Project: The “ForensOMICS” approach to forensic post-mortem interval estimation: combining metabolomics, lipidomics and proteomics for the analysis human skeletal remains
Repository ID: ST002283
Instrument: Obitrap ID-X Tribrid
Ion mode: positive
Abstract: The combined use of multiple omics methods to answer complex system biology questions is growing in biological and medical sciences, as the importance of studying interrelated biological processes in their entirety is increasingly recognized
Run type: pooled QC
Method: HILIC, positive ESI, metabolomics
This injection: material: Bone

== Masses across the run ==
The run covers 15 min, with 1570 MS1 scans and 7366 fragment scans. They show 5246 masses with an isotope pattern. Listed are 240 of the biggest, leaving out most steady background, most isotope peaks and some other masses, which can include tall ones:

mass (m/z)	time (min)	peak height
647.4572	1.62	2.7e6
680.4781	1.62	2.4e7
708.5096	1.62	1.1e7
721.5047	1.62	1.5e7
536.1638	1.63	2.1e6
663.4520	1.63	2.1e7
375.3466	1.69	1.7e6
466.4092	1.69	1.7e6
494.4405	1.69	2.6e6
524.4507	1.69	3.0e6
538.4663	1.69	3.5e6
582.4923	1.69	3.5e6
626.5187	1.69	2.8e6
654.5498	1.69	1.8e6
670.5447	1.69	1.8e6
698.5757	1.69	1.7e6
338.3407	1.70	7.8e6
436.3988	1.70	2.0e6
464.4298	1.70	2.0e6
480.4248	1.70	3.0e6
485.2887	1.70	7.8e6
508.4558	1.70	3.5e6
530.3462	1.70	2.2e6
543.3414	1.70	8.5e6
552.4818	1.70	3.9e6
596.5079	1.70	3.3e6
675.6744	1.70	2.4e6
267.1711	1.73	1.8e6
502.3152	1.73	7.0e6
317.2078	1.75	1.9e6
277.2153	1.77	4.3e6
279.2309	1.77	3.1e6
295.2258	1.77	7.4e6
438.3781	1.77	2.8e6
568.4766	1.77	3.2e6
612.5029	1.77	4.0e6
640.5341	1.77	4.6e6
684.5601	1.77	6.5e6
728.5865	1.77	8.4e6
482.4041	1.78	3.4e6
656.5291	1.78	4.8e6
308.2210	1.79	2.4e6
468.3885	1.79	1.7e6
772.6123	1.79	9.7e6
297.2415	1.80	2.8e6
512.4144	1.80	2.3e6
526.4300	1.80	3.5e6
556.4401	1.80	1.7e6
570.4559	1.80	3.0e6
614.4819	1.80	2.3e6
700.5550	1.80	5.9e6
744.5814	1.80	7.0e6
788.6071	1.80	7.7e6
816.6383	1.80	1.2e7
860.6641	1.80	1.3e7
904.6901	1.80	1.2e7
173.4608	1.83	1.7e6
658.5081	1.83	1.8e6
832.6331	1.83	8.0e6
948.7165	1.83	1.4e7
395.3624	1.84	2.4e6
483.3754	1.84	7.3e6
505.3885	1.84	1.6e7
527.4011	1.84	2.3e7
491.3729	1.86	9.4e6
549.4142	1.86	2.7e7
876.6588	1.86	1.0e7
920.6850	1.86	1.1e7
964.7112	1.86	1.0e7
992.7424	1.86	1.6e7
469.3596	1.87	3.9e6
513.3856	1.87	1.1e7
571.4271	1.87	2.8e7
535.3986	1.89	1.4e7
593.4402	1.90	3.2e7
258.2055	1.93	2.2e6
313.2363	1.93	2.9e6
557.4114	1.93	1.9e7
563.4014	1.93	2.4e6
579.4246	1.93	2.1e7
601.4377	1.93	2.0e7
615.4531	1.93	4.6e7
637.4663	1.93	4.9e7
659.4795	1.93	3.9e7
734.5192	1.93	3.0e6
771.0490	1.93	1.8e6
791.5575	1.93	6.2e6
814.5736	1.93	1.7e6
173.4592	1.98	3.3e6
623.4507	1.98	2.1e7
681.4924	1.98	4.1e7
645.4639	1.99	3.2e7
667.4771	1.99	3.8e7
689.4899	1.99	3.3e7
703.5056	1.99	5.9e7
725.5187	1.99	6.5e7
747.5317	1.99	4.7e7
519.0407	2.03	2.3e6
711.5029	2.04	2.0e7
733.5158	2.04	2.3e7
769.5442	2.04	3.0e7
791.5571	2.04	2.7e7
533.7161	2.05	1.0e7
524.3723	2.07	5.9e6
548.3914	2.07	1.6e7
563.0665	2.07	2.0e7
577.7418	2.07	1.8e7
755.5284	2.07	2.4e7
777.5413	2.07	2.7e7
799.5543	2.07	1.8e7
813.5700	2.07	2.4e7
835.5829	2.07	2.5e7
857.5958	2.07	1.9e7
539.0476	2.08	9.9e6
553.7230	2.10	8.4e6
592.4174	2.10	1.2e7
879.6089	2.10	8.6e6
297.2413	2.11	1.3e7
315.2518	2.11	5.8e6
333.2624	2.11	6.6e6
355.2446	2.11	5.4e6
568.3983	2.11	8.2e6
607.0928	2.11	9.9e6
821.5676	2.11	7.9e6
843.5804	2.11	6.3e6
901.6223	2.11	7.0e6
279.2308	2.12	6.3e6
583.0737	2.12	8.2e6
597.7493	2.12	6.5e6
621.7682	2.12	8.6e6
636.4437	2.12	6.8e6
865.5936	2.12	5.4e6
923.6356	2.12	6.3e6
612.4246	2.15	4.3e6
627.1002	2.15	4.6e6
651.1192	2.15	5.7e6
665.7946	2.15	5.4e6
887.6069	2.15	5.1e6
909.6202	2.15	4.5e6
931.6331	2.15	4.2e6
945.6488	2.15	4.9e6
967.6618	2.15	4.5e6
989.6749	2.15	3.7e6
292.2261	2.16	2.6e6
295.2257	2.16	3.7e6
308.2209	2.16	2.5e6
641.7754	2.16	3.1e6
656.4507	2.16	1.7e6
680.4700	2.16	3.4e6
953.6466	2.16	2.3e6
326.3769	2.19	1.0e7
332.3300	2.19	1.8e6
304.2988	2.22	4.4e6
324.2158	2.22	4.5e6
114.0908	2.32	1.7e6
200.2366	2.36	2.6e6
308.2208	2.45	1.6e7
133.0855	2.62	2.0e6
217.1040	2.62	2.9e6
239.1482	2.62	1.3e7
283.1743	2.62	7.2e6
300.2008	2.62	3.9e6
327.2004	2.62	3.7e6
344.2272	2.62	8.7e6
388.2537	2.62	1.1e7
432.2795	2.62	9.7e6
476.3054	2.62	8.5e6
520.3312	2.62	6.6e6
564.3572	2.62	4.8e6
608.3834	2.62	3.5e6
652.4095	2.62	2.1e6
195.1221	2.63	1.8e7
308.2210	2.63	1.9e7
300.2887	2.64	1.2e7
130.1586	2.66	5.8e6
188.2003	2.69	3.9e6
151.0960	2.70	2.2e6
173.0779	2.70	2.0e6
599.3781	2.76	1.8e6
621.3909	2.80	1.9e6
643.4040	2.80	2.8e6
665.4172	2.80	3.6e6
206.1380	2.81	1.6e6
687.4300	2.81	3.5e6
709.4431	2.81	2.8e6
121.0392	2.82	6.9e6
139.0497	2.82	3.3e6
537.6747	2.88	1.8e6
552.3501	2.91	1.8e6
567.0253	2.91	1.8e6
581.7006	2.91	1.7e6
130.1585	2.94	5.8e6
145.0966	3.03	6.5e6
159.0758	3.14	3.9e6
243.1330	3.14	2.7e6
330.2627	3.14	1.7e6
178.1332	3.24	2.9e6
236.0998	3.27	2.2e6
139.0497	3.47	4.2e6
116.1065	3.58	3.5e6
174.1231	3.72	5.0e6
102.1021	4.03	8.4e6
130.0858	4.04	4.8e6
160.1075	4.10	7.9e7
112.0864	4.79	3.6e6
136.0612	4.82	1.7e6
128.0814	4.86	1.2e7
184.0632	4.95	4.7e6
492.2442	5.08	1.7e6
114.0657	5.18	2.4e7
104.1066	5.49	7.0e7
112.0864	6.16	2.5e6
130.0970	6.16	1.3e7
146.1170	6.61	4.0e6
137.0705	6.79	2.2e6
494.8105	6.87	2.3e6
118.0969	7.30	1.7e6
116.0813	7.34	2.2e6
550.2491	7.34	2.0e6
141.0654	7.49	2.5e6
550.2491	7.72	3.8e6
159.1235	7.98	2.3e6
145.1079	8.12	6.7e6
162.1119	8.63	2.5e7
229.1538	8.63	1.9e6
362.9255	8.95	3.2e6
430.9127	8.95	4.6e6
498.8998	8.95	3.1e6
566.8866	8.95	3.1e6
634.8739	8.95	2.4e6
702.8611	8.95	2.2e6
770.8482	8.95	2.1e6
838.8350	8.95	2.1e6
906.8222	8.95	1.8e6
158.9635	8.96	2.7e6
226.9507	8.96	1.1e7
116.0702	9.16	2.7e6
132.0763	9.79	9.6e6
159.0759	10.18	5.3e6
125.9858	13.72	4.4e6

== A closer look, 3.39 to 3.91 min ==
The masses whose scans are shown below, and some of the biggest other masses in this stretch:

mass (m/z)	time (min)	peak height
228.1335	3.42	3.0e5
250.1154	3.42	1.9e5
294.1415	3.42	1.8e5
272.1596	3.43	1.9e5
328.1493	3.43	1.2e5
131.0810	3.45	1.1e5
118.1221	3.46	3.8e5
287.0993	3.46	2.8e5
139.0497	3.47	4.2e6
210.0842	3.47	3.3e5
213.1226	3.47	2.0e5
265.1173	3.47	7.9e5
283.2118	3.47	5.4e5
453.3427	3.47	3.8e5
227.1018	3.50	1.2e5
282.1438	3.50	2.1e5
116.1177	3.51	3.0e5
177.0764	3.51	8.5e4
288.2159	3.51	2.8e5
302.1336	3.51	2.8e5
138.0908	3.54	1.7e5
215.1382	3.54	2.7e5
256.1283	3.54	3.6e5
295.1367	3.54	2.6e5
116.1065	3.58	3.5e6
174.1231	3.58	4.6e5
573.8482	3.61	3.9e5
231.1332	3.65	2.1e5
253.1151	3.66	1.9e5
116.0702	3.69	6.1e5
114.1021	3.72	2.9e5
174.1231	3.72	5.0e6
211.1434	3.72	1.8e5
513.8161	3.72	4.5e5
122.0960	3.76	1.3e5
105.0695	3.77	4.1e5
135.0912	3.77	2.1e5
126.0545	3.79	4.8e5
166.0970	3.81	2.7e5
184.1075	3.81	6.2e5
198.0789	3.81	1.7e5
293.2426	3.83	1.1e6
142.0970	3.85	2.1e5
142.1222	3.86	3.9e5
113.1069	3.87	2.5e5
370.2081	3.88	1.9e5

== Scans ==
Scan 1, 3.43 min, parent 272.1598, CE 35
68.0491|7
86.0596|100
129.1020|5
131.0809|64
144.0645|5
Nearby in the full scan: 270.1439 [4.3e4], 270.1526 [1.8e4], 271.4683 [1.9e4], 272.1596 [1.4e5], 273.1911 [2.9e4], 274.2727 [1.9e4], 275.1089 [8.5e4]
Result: Ion C12H22N3O4+, likely [M+H]+ of C12H21N3O4; structure open. (p = 0.99). Class: Carboxylic acids and derivatives.
Annotated peaks:
  144.0645 C6H10NO3+
  131.0809 C5H11N2O2+
  129.1020 C6H13N2O+
  86.0596 C4H8NO+
  68.0491 C4H6N+

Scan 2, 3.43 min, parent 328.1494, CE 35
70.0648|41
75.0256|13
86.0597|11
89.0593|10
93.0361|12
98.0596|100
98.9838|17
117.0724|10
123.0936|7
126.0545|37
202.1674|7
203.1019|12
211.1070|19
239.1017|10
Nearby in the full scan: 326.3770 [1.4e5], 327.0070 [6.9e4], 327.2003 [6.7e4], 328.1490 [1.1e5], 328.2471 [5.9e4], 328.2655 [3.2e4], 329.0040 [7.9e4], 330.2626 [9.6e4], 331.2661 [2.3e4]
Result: Ion C14H22N3O6+, likely [M+H]+ of C14H21N3O6; structure open. (p = 0.98).
Annotated peaks:
  239.1017 C11H15N2O4+
  211.1070 C10H15N2O3+
  203.1019 C8H15N2O4+
  126.0545 C6H8NO2+
  98.0596 C5H8NO+
  89.0593 C4H9O2+
  86.0597 C4H8NO+
  70.0648 C4H8N+
Possible structures for C14H21N3O6 [M+H]+ (probability):
  CC(NC(=O)C1CC(O)CN1C(=O)C1CCCN1C=O)C(=O)O (in silico), p=22%
  other, p=78%

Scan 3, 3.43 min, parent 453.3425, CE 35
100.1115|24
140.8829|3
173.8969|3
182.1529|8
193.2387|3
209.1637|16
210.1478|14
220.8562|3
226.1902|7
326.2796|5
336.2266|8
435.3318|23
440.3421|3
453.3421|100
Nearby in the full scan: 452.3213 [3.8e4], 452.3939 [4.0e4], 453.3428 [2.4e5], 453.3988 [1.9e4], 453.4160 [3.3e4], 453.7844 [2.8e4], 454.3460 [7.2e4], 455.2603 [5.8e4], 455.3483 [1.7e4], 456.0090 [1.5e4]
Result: Composition C24H45N4O4+; not identified further. (p = 1.00). Class: Lactams.
Annotated peaks:
  453.3421 C24H45N4O4+ (precursor)
  435.3318 C24H43N4O3+
  336.2266 C18H30N3O3+
  226.1902 C12H24N3O+
  210.1478 C12H20NO2+
  209.1637 C12H21N2O+
  182.1529 C11H20NO+
  100.1115 C6H14N+

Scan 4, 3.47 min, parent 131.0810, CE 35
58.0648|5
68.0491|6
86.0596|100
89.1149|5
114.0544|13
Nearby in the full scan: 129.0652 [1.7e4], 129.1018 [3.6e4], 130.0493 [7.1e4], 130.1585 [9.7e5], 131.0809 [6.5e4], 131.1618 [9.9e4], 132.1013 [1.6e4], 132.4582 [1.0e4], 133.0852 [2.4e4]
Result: Ion C5H11N2O2+, likely [M+H]+ of C5H10N2O2; structure open. (p = 0.96). Class: Carboxylic acids and derivatives.
Annotated peaks:
  114.0544 C5H8NO2+
  86.0596 C4H8NO+
  68.0491 C4H6N+
  58.0648 C3H8N+
Possible structures for C5H10N2O2 [M+H]+ (probability):
  4-hydroxypyrrolidine-2-carboxamide, NC(=O)C1CC(O)CN1, p=28%
  N-(3-hydroxypyrrolidin-2-yl)formamide, O=CNC1NCCC1O, p=3%
  other, p=69%

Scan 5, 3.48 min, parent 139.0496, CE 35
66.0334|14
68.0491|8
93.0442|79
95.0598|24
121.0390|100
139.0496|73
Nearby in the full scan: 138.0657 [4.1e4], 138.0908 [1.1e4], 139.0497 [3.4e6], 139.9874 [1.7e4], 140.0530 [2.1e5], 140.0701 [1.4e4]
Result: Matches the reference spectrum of Urocanic acid. Formula C6H6N2O2, ion [M+H]+, structure C(=Cc1cnc[nH]1)C(=O)O. A positional isomer or stereoisomer could give the same spectrum.
Annotated peaks:
  139.0496 C6H7N2O2+ (precursor)
  121.0390 C6H5N2O+
  95.0598 C5H7N2+
  93.0442 C5H5N2+
  68.0491 C4H6N+
  66.0334 C4H4N+

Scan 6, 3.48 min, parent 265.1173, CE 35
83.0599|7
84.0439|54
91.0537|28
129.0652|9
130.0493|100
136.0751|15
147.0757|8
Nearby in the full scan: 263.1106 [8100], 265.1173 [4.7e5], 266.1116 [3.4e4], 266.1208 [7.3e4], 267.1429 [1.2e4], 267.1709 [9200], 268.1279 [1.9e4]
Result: [M+H]+, C13H16N2O4, N=C(O)CCC(N=C(O)Cc1ccccc1)C(=O)O, Phenylacetylglutamine [level 2] No standard was run, so an isomer is possible.
Annotated peaks:
  147.0757 C5H11N2O3+
  136.0751 C8H10NO+ (piece *N=C(O)Cc1ccccc1)
  130.0493 C5H8NO3+ (piece *C(CCC(=N)O)C(=O)O)
  129.0652 C5H9N2O2+
  91.0537 C7H7+ benzyl/tropylium
  84.0439 C4H6NO+
  83.0599 C4H7N2+

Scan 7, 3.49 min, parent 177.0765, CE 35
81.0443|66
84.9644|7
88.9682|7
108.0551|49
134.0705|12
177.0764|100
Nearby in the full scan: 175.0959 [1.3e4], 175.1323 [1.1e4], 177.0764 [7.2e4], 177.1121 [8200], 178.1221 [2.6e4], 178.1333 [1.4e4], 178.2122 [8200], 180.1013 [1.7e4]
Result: Composition C8H9N4O+; not identified further. (p = 0.99).
Annotated peaks:
  177.0764 C8H9N4O+ (precursor)
  134.0705 C7H8N3+
  108.0551 C5H6N3+
  81.0443 C4H5N2+

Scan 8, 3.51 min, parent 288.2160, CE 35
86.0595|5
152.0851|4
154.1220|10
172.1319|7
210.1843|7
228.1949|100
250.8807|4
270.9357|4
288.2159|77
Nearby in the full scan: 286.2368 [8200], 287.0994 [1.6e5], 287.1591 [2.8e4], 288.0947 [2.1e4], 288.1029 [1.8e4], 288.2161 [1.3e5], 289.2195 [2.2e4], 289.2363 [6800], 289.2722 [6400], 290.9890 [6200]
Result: Composition C15H30NO4+; not identified further. (p = 1.00).
Annotated peaks:
  288.2159 C15H30NO4+ (precursor)
  228.1949 C13H26NO2+
  210.1843 C13H24NO+
  172.1319 C9H18NO2+
  154.1220 C9H16NO+
  86.0595 C4H8NO+

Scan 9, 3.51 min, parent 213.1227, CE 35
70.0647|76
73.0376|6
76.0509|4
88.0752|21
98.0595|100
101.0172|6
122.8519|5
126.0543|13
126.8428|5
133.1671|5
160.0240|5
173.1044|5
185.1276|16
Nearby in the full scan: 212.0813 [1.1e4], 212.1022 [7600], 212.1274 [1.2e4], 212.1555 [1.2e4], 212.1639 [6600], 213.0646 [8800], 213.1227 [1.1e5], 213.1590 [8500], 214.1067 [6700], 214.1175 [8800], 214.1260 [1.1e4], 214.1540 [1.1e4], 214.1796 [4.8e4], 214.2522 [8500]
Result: Ion C10H17N2O3+, likely [M+H]+ of C10H16N2O3; structure open. (p = 0.97).
Annotated peaks:
  185.1276 C9H17N2O2+
  126.0543 C6H8NO2+
  98.0595 C5H8NO+
  88.0752 C4H10NO+
  70.0647 C4H8N+
Possible structures for C10H16N2O3 [M+H]+ (probability):
  2-(morpholine-4-carbonyl)pyrrolidine-1-carbaldehyde, O=CN1CCCC1C(=O)N1CCOCC1, p=31%
  other, p=69%

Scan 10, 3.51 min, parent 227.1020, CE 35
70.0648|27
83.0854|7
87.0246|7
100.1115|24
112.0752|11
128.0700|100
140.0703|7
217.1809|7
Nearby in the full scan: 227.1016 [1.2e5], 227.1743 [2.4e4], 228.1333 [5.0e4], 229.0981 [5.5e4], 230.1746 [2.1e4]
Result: Ion C10H15N2O4+, likely [M+H]+ of C10H14N2O4; structure open. (p = 0.74). Class: Carboxylic acids and derivatives.
Annotated peaks:
  140.0703 C7H10NO2+
  128.0700 C6H10NO2+
  112.0752 C6H10NO+
  83.0854 C6H11+
  70.0648 C4H8N+

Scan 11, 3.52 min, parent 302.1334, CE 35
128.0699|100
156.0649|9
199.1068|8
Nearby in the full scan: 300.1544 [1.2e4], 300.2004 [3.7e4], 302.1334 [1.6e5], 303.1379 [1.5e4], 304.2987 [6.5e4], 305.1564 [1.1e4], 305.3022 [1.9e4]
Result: Ion C12H20N3O6+, likely [M+H]+ of C12H19N3O6; structure open. (p = 0.99).
Annotated peaks:
  199.1068 C9H15N2O3+
  156.0649 C7H10NO3+
  128.0699 C6H10NO2+
Possible structures for C12H19N3O6 [M+H]+ (probability):
  COC(=O)N1CCCC1C(=O)NC(C)C(=O)NCC(=O)O (in silico), p=21%
  other, p=79%

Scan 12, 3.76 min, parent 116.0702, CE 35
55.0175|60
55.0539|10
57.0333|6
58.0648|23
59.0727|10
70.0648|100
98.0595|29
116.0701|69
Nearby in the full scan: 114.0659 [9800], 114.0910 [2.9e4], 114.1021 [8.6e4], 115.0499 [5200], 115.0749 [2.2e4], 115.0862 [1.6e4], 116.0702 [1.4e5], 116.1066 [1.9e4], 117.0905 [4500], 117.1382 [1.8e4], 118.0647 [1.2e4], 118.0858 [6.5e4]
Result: Ion C5H10NO2+, likely [M+H]+ of C5H9NO2; structure open. (p = 0.90).
Annotated peaks:
  116.0701 C5H10NO2+ (precursor)
  98.0595 C5H8NO+
  70.0648 C4H8N+
  58.0648 C3H8N+
  57.0333 C3H5O+
  55.0539 C4H7+
  55.0175 C3H3O+
Possible structures for C5H9NO2 [M+H]+ (probability):
  Proline, O=C(O)C1CCCN1, p=47%
  4-iminopentanoic acid, CC(=N)CCC(=O)O, p=6%
  other, p=47%

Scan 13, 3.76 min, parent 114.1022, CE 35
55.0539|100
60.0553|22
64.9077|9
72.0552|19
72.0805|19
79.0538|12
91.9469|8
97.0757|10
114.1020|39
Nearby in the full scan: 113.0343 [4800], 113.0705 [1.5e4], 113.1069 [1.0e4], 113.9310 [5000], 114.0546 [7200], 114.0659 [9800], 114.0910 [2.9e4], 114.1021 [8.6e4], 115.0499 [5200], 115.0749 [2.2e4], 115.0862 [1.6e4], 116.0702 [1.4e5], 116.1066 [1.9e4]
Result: Ion C5H12N3+, likely [M+H]+ of C5H11N3; structure open. (p = 0.98).
Annotated peaks:
  114.1020 C5H12N3+ (precursor)
  97.0757 C5H9N2+
  72.0805 C4H10N+
  55.0539 C4H7+
Possible structures for C5H11N3 [M+H]+ (probability):
  2-but-3-enylguanidine, C=CCCN=C(N)N, p=34%
  2-(cyclopropylmethyl)guanidine, NC(N)=NCC1CC1, p=5%
  other, p=61%

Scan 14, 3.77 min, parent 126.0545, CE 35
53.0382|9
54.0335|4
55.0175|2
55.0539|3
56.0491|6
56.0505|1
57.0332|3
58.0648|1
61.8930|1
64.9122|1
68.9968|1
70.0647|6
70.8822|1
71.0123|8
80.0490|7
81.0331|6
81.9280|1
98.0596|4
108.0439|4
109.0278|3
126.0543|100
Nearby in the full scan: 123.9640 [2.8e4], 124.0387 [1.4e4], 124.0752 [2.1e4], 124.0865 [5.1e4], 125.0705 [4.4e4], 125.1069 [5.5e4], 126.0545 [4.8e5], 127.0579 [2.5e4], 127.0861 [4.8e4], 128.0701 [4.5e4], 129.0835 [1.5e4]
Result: Composition C6H8NO2+; not identified further. (p = 1.00).
Annotated peaks:
  126.0543 C6H8NO2+ (precursor)
  109.0278 C6H5O2+
  108.0439 C6H6NO+
  98.0596 C5H8NO+
  81.0331 C5H5O+
  80.0490 C5H6N+
  71.0123 C3H3O2+
  70.0647 C4H8N+
  68.9968 C3HO2+
  57.0332 C3H5O+
  56.0491 C3H6N+
  55.0539 C4H7+
  55.0175 C3H3O+
  54.0335 C3H4N+
  53.0382 C4H5+

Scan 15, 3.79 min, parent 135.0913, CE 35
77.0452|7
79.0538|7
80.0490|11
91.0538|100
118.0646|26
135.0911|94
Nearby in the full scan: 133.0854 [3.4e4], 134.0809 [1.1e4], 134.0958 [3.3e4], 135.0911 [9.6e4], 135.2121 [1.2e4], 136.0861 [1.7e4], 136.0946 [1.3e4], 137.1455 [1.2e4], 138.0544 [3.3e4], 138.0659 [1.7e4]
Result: Ion C8H11N2+, likely [M+H]+ of C8H10N2; structure open. (p = 0.96).
Annotated peaks:
  135.0911 C8H11N2+ (precursor)
  118.0646 C8H8N+
  91.0538 C7H7+
  80.0490 C5H6N+
  79.0538 C6H7+
Possible structures for C8H10N2 [M+H]+ (probability):
  Benzeneethanimidamide, N=C(N)Cc1ccccc1, p=46%
  other, p=54%

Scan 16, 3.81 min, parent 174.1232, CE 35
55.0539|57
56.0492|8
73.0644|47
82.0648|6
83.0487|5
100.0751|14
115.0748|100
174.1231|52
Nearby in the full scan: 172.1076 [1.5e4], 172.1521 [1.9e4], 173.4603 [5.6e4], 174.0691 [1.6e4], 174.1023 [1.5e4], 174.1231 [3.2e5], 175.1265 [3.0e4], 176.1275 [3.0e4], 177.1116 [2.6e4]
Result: Ion C7H16N3O2+, likely [M+H]+ of C7H15N3O2; structure open. (p = 0.99).
Annotated peaks:
  174.1231 C7H16N3O2+ (precursor)
  115.0748 C6H11O2+
  100.0751 C5H10NO+
  83.0487 C5H7O+
  82.0648 C5H8N+
  73.0644 C4H9O+
  56.0492 C3H6N+
  55.0539 C4H7+

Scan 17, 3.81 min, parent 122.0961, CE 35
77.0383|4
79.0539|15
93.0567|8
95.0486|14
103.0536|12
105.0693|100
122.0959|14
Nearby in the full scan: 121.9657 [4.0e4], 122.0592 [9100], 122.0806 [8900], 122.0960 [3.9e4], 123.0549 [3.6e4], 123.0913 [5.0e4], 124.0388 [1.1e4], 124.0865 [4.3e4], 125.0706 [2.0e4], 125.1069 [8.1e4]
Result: Composition C8H12N+; not identified further. (p = 1.00). Class: Benzene and substituted derivatives.
Annotated peaks:
  122.0959 C8H12N+ (precursor)
  105.0693 C8H9+
  79.0539 C6H7+
  77.0383 C6H5+

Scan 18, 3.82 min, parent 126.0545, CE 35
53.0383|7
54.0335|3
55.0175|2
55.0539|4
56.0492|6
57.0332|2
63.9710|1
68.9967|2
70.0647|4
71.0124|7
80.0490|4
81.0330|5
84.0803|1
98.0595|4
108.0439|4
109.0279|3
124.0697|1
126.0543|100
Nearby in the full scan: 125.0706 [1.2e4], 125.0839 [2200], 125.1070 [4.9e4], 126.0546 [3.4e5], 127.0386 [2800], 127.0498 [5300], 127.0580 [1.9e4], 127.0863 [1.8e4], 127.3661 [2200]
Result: Composition C6H8NO2+; not identified further. (p = 1.00).
Annotated peaks:
  126.0543 C6H8NO2+ (precursor)
  109.0279 C6H5O2+
  108.0439 C6H6NO+
  98.0595 C5H8NO+
  81.0330 C5H5O+
  80.0490 C5H6N+
  71.0124 C3H3O2+
  70.0647 C4H8N+
  68.9967 C3HO2+
  57.0332 C3H5O+
  56.0492 C3H6N+
  55.0539 C4H7+
  55.0175 C3H3O+
  54.0335 C3H4N+
  53.0383 C4H5+

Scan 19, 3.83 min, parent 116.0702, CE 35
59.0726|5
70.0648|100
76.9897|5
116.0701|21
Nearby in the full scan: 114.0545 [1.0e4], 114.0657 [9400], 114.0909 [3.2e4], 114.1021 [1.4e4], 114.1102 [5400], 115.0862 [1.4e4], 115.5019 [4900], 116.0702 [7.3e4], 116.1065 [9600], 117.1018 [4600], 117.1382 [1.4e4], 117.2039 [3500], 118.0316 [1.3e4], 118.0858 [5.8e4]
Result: Composition C5H10NO2+; not identified further. (p = 1.00). Class: Carboxylic acids and derivatives. May be an in-source fragment.
Annotated peaks:
  116.0701 C5H10NO2+ (precursor)
  70.0648 C4H8N+

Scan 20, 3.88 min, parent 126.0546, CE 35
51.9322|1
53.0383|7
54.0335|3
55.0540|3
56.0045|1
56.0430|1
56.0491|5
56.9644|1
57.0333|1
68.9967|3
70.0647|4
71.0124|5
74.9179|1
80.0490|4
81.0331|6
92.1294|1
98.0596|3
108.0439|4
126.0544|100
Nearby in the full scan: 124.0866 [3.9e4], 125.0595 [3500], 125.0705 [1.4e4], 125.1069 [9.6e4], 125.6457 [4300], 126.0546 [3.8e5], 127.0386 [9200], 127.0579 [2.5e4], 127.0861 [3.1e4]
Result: Ion C6H8NO2+, likely [M+H]+ of C6H7NO2; structure open. (p = 0.98).
Annotated peaks:
  126.0544 C6H8NO2+ (precursor)
  108.0439 C6H6NO+
  98.0596 C5H8NO+
  81.0331 C5H5O+
  80.0490 C5H6N+
  71.0124 C3H3O2+
  70.0647 C4H8N+
  68.9967 C3HO2+
  57.0333 C3H5O+
  56.0491 C3H6N+
  55.0540 C4H7+
  54.0335 C3H4N+
  53.0383 C4H5+
Possible structures for C6H7NO2 [M+H]+ (probability):
  2-methyl-4H-1,4-oxazepin-5-one, CC1=CNC(=O)C=CO1, p=6%
  Cc1occc(=O)c1N (in silico), p=4%
  Cc1c(N)occc1=O (in silico), p=3%
  other, p=87%

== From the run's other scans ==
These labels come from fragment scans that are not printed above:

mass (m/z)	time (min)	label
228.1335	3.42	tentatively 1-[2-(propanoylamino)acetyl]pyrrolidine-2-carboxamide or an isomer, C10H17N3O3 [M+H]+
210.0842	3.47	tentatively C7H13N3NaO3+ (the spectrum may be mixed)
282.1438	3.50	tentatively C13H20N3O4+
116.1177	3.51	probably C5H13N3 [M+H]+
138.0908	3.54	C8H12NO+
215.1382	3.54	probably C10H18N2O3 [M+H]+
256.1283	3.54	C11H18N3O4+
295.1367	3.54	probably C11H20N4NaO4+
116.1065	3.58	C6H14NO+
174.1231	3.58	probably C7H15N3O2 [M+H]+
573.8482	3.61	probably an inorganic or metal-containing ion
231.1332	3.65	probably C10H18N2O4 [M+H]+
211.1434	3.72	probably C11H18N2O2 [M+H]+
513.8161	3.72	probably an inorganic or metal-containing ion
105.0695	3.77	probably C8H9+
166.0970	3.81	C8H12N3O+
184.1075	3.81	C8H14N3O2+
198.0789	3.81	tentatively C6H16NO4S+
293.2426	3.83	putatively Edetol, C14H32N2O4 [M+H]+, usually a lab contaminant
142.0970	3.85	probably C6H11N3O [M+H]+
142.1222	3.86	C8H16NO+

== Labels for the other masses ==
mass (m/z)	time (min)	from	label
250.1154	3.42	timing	probably [M+Na]+ of the molecule that gives 228.1335 (C10H17N3O3)
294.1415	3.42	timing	probably [M+Na]+ of the molecule that gives 272.1596 (C12H21N3O4)
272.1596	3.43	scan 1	probably C12H21N3O4 [M+H]+
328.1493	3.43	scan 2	probably C14H21N3O6 [M+H]+
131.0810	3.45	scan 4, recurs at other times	probably C5H10N2O2 [M+H]+ (perhaps background, or a peak's tail)
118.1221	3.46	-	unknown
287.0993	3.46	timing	probably [M+Na]+ of the molecule that gives 265.1173 (putatively Phenylacetylglutamine)
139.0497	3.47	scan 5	putatively Urocanic acid, C6H6N2O2 [M+H]+
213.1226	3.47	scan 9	probably C10H16N2O3 [M+H]+
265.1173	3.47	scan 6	putatively Phenylacetylglutamine, C13H16N2O4 [M+H]+
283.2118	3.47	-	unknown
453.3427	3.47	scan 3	C24H45N4O4+
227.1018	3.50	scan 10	probably C10H14N2O4 [M+H]+
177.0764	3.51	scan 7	C8H9N4O+
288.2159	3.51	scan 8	C15H30NO4+
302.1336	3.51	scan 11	probably C12H19N3O6 [M+H]+
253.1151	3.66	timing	probably [M+Na]+ of the molecule that gives 231.1332 (C10H18N2O4)
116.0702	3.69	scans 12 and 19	probably C5H9NO2 [M+H]+
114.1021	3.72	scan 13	probably C5H11N3 [M+H]+
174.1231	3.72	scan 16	probably C7H15N3O2 [M+H]+
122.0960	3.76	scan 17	C8H12N+
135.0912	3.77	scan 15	probably C8H10N2 [M+H]+
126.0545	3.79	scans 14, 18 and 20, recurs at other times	probably C6H7NO2 [M+H]+ (perhaps background, or a peak's tail)
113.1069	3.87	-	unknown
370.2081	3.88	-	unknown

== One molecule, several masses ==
- At 3.42 min, 2 masses probably come from one molecule, tentatively 1-[2-(propanoylamino)acetyl]pyrrolidine-2-carboxamide or an isomer (C10H17N3O3): 228.1335 [M+H]+ and 250.1154 [M+Na]+.
- At 3.43 min, 2 masses probably come from one molecule, C12H21N3O4: 272.1596 [M+H]+ and 294.1415 [M+Na]+.
- At 3.47 min, 2 masses probably come from one molecule, putatively Phenylacetylglutamine (C13H16N2O4): 265.1173 [M+H]+ and 287.0993 [M+Na]+.
- At 3.65 min, 2 masses probably come from one molecule, C10H18N2O4: 231.1332 [M+H]+ and 253.1151 [M+Na]+.